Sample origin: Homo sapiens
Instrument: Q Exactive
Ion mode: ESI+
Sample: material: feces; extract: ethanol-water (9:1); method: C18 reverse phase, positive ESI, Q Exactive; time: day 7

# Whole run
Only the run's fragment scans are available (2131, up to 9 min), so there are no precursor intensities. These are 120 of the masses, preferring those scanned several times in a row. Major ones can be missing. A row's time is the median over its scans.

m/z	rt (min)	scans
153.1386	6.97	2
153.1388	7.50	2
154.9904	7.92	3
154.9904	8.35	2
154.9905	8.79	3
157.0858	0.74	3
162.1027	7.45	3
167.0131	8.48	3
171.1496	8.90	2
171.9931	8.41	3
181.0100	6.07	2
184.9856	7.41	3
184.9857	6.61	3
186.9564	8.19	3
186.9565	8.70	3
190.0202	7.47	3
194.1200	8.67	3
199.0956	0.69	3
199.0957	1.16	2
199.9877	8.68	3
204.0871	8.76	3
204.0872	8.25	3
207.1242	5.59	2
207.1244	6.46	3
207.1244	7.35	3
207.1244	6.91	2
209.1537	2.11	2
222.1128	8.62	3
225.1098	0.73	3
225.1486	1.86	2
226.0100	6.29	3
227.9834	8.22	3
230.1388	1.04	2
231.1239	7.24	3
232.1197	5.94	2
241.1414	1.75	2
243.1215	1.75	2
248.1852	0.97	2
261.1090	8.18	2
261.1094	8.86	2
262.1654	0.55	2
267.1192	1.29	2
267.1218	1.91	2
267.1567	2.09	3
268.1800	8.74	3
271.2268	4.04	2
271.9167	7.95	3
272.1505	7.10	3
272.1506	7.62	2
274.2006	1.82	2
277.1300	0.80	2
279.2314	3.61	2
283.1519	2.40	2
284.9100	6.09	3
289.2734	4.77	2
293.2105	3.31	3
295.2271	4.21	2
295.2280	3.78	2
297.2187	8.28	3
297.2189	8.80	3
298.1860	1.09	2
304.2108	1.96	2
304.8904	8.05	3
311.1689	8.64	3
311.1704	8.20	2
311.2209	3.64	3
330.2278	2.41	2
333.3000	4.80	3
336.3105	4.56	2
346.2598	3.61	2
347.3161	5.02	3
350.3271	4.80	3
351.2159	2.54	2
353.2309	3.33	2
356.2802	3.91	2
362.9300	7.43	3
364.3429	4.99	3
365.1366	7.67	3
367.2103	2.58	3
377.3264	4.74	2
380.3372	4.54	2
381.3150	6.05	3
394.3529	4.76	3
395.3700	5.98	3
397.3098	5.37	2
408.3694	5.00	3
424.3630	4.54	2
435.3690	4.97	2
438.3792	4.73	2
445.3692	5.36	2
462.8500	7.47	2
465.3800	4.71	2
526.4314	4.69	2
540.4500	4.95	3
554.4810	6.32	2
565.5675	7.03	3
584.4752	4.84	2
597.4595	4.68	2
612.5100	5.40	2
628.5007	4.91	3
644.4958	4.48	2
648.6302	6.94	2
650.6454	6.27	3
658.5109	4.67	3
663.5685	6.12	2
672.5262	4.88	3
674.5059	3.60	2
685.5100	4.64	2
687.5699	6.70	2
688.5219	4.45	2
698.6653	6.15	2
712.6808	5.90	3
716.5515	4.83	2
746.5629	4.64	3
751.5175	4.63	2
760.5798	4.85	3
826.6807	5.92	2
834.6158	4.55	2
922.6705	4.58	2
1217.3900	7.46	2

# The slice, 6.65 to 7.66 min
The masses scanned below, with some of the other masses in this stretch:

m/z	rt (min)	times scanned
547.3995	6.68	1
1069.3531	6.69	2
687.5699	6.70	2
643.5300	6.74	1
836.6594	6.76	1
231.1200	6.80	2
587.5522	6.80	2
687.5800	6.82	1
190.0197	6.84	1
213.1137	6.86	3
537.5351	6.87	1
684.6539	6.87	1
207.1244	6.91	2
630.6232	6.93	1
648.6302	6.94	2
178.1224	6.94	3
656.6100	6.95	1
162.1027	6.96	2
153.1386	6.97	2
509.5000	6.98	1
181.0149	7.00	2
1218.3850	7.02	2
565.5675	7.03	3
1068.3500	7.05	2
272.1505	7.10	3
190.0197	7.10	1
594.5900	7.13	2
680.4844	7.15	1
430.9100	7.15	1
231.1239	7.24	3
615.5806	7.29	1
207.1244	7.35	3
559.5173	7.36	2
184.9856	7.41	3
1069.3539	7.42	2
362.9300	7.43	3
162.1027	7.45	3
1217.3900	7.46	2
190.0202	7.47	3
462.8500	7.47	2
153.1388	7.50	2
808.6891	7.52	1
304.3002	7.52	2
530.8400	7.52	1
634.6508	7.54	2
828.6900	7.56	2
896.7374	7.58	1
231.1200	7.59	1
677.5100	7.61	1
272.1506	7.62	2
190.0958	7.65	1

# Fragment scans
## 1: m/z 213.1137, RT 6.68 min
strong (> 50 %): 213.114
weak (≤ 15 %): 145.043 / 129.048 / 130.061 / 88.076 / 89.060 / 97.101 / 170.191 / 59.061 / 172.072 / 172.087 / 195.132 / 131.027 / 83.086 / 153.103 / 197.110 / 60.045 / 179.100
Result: Tentative composition C12H13N4+. Another ion of the same compound would help confirm this.

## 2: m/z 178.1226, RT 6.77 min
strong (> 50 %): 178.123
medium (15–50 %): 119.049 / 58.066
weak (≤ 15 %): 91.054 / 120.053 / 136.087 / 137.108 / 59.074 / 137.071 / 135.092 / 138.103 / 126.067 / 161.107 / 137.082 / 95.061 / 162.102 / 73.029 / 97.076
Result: Ion formula C11H16NO+; adduct and structure open. Confidence 1.00.
Assigned peaks:
58.066 C3H8N+
91.054 C7H7+ (C4H9NO lost)
119.049 C8H7O+ (C3H9N lost)
178.123 precursor
Chance of each structure for C11H16NO [M]+:
0.08 (2-formylphenyl)methyl-trimethylazanium, C[N+](C)(C)Cc1ccccc1C=O
0.05 (3-formylphenyl)methyl-trimethylazanium, C[N+](C)(C)Cc1cccc(C=O)c1
0.87 not listed

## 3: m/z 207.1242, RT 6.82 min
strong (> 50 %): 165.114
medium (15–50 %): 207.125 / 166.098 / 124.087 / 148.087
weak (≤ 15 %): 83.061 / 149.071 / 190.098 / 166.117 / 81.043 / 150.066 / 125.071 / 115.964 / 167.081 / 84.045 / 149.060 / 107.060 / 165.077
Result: Likely formula C10H14N4O ([M+H]+, ion C10H15N4O+). Confidence 0.78.
Assigned peaks:
83.061 C4H7N2+
124.087 C6H10N3+ (C4H5NO lost)
148.087 C8H10N3+ (C2H5NO lost)
149.071 C8H9N2O+ (C2H6N2 lost)
150.066 C7H8N3O+ (C3H7N lost)
165.114 C8H13N4+ (C2H2O lost)
166.098 C8H12N3O+ (C2H3N lost)
190.098 C10H12N3O+ (NH3 lost)
207.125 precursor

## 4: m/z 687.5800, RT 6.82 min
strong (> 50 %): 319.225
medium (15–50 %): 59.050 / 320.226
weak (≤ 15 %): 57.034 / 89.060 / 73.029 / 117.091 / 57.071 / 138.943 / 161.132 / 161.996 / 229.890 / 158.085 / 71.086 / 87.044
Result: Low-mass fragments fit 161.132 C12H17+, 89.060 C4H9O2+, 73.029 C3H5O2+, 59.050 C3H7O+, 57.071 C4H9+, 57.034 C3H5O+.

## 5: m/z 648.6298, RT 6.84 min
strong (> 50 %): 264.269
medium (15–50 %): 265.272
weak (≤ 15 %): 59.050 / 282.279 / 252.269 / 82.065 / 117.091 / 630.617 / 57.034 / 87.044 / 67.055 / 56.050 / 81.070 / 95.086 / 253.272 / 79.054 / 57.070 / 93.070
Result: Lipid: Cer 18:1;O2/24:1 (C42H81NO3, [M+H]+).
Assigned peaks:
59.050 C3H7O+
82.065 C5H8N+
252.269 C17H34N+
264.269 C18H34N+
282.279 C18H36NO+

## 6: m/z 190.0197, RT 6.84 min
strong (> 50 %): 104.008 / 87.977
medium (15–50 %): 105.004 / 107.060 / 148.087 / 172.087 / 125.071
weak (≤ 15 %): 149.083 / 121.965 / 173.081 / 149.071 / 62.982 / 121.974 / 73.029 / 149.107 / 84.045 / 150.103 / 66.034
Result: No annotation.

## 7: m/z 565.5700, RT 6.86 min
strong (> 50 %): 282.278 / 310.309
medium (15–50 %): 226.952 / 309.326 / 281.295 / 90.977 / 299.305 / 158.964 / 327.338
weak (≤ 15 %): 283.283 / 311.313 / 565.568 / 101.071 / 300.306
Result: Ion formula C36H73N2O2+; adduct and structure open. This scan alone may not settle the call.

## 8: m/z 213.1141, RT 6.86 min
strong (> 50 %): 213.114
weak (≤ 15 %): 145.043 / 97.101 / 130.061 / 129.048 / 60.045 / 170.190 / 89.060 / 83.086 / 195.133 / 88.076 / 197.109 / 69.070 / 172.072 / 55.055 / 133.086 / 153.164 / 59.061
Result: Low-mass fragments fit 133.086 C6H13O3+, 97.101 C7H13+, 89.060 C4H9O2+, 83.086 C6H11+, 69.070 C5H9+, 59.061 C2H7N2+, 55.055 C4H7+.

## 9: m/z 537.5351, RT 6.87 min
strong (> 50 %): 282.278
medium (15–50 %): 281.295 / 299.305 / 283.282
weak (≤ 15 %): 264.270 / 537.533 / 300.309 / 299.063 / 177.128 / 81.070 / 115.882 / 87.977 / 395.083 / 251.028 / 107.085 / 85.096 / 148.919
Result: Tentatively N-[2-(hexadecanoylamino)ethyl]hexadecanamide, CCCCCCCCCCCCCCCC(=O)NCCNC(=O)CCCCCCCCCCCCCCC or a related isomer (C34H68N2O2, [M+H]+). Confidence 0.67.
Assigned peaks:
264.270 C18H34N+
281.295 C18H37N2+
282.278 C18H36NO+
299.305 C18H39N2O+
537.533 precursor

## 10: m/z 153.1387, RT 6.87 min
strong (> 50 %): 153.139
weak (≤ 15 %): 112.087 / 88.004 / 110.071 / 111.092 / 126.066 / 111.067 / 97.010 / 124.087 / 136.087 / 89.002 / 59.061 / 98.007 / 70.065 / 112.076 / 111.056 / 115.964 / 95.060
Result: Tentative composition C9H17N2+. This scan alone may not settle the call.

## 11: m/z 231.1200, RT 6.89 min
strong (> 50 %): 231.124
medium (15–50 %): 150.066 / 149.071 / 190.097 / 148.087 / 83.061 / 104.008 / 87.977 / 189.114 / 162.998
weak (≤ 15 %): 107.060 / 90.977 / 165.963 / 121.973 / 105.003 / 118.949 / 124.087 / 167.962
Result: Low-mass fragments fit 148.087 C8H10N3+, 124.087 C6H10N3+, 107.060 C6H7N2+, 83.061 C4H7N2+.

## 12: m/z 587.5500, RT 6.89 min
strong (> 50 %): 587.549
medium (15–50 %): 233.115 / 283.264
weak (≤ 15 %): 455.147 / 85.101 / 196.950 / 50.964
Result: Reads as inorganic or metal-containing ion. This scan alone may not settle the call. Confidence 0.78.

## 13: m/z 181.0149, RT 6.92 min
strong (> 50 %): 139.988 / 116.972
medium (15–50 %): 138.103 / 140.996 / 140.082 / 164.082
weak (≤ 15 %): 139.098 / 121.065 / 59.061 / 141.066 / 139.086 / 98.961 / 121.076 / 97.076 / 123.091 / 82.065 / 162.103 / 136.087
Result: Reads as nickel adduct ion (NiC6H9N3+). Confidence 0.54.

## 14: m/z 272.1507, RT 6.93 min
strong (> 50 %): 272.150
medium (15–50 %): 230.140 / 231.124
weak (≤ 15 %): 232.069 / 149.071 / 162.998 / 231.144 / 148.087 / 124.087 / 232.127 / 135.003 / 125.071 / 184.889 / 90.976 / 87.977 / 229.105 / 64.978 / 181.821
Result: Ion formula C14H18N5O+; adduct and structure open. Another ion of the same compound would help confirm this. Confidence 0.90.
Assigned peaks:
124.087 C6H10N3+
148.087 C8H10N3+
149.071 C8H9N2O+
230.140 C12H16N5+ (C2H2O lost)
231.124 C12H15N4O+ (C2H3N lost)
272.150 precursor

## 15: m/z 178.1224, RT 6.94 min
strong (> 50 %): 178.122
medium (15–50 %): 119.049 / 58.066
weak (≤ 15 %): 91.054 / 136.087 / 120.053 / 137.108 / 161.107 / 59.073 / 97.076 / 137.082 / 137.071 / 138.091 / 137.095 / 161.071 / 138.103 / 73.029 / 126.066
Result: Ion formula C11H16NO+; adduct and structure open. Confidence 1.00.
Assigned peaks:
58.066 C3H8N+
91.054 C7H7+ (C4H9NO lost)
119.049 C8H7O+ (C3H9N lost)
178.122 precursor
Chance of each structure for C11H16NO [M]+:
0.08 (2-formylphenyl)methyl-trimethylazanium, C[N+](C)(C)Cc1ccccc1C=O
0.05 (3-formylphenyl)methyl-trimethylazanium, C[N+](C)(C)Cc1cccc(C=O)c1
0.87 not listed

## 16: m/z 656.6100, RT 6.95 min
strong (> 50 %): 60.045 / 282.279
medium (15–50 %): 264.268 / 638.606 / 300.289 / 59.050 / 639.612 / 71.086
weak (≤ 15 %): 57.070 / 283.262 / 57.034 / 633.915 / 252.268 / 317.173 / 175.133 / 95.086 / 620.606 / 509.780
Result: Low-mass fragments fit 95.086 C7H11+, 71.086 C5H11+, 60.045 C2H6NO+, 59.050 C3H7O+, 57.070 C4H9+, 57.034 C3H5O+. Formula candidates: C42H78N3O2+, score 0.29.

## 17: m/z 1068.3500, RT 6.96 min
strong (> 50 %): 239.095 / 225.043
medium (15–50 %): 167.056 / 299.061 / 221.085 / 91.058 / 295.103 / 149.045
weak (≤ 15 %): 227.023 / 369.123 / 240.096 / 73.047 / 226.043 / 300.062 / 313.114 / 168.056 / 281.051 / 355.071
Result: Reads as siloxane background ion. Confidence 0.95.

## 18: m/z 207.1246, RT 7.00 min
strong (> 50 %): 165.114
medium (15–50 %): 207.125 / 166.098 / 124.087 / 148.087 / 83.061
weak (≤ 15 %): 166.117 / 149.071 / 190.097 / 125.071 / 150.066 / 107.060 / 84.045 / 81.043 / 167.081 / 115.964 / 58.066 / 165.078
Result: Likely formula C10H14N4O ([M+H]+, ion C10H15N4O+). Confidence 0.79.
Assigned peaks:
83.061 C4H7N2+
124.087 C6H10N3+ (C4H5NO lost)
148.087 C8H10N3+ (C2H5NO lost)
149.071 C8H9N2O+ (C2H6N2 lost)
165.114 C8H13N4+ (C2H2O lost)
166.098 C8H12N3O+ (C2H3N lost)
190.097 C10H12N3O+ (NH3 lost)
207.125 precursor

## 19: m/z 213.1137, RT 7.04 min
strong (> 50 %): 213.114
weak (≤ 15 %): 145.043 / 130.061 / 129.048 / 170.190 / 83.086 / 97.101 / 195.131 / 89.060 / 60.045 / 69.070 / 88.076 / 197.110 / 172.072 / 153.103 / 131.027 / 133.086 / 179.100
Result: Tentative composition C12H13N4+. Another ion of the same compound would help confirm this.

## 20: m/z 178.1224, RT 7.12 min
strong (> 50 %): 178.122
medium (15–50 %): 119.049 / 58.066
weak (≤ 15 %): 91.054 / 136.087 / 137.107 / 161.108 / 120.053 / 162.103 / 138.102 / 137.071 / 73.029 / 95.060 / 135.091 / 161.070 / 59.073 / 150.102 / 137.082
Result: Ion formula C11H16NO+; adduct and structure open. Confidence 1.00.
Assigned peaks:
58.066 C3H8N+
91.054 C7H7+ (C4H9NO lost)
119.049 C8H7O+ (C3H9N lost)
178.122 precursor
Chance of each structure for C11H16NO [M]+:
0.08 (2-formylphenyl)methyl-trimethylazanium, C[N+](C)(C)Cc1ccccc1C=O
0.05 (3-formylphenyl)methyl-trimethylazanium, C[N+](C)(C)Cc1cccc(C=O)c1
0.87 not listed

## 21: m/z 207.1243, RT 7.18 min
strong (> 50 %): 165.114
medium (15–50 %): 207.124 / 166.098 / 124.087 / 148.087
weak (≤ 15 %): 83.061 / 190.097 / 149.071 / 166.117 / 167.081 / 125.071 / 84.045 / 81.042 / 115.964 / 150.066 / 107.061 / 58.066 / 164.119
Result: Likely formula C10H14N4O ([M+H]+, ion C10H15N4O+). Confidence 0.79.
Assigned peaks:
83.061 C4H7N2+
124.087 C6H10N3+ (C4H5NO lost)
148.087 C8H10N3+ (C2H5NO lost)
149.071 C8H9N2O+ (C2H6N2 lost)
165.114 C8H13N4+ (C2H2O lost)
166.098 C8H12N3O+ (C2H3N lost)
190.097 C10H12N3O+ (NH3 lost)
207.124 precursor

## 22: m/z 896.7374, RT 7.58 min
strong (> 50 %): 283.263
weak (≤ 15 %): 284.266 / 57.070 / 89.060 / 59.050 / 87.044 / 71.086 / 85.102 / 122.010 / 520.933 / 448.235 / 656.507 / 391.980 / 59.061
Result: Low-mass fragments fit 89.060 C4H9O2+, 87.044 C4H7O2+, 85.102 C6H13+, 71.086 C5H11+, 59.050 C3H7O+, 57.070 C4H9+.

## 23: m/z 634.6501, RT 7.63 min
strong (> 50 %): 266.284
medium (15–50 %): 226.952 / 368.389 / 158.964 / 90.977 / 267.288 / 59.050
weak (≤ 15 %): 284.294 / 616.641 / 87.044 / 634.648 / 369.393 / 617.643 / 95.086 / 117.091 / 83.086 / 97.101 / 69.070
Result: Ion formula C42H84NO2+; adduct and structure open. Confidence 1.00.
Assigned peaks:
59.050 C3H7O+
87.044 C4H7O2+
95.086 C7H11+
266.284 C18H36N+
284.294 C18H38NO+
368.389 C24H50NO+
616.641 C42H82NO+ (H2O lost)
634.648 precursor

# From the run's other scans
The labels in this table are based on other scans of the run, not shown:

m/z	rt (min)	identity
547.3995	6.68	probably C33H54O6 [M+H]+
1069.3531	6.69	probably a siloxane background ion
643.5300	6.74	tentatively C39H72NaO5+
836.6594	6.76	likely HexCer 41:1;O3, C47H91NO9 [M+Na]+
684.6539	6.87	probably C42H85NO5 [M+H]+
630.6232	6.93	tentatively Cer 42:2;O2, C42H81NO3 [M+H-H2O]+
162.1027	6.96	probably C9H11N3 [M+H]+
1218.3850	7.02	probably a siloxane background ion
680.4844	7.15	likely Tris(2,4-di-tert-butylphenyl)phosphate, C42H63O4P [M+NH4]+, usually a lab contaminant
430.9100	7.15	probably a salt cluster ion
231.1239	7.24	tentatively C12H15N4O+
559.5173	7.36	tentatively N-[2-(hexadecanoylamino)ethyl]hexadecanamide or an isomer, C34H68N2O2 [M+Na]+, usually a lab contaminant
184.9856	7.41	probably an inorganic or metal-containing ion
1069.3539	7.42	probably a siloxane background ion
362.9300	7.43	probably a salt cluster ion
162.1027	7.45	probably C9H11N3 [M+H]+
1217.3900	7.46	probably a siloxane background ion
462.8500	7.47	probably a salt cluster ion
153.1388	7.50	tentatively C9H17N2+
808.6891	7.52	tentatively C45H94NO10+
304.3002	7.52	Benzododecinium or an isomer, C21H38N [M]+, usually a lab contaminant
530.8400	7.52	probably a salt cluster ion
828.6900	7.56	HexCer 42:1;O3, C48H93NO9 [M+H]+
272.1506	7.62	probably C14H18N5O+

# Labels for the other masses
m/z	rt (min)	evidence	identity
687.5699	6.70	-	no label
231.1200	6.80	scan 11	no label
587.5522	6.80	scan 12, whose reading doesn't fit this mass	no label
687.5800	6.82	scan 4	no label
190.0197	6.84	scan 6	no label
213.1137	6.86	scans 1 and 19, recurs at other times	tentatively C12H13N4+ (perhaps background, or a peak's tail)
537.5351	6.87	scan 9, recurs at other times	tentatively N-[2-(hexadecanoylamino)ethyl]hexadecanamide or an isomer, C34H68N2O2 [M+H]+, usually a lab contaminant (perhaps background, or a peak's tail)
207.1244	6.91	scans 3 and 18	probably C10H14N4O [M+H]+
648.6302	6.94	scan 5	Cer 18:1;O2/24:1, C42H81NO3 [M+H]+
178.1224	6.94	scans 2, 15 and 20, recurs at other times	C11H16NO+ (perhaps background, or a peak's tail)
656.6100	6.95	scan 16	no label
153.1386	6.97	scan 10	tentatively C9H17N2+
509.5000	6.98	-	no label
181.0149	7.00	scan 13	probably a nickel adduct ion
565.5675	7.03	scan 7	probably C36H73N2O2+
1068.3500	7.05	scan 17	probably a siloxane background ion
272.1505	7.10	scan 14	probably C14H18N5O+
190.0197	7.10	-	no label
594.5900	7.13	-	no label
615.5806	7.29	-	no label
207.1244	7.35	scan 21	probably C10H14N4O [M+H]+
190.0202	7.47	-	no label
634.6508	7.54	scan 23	C42H84NO2+
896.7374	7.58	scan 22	no label
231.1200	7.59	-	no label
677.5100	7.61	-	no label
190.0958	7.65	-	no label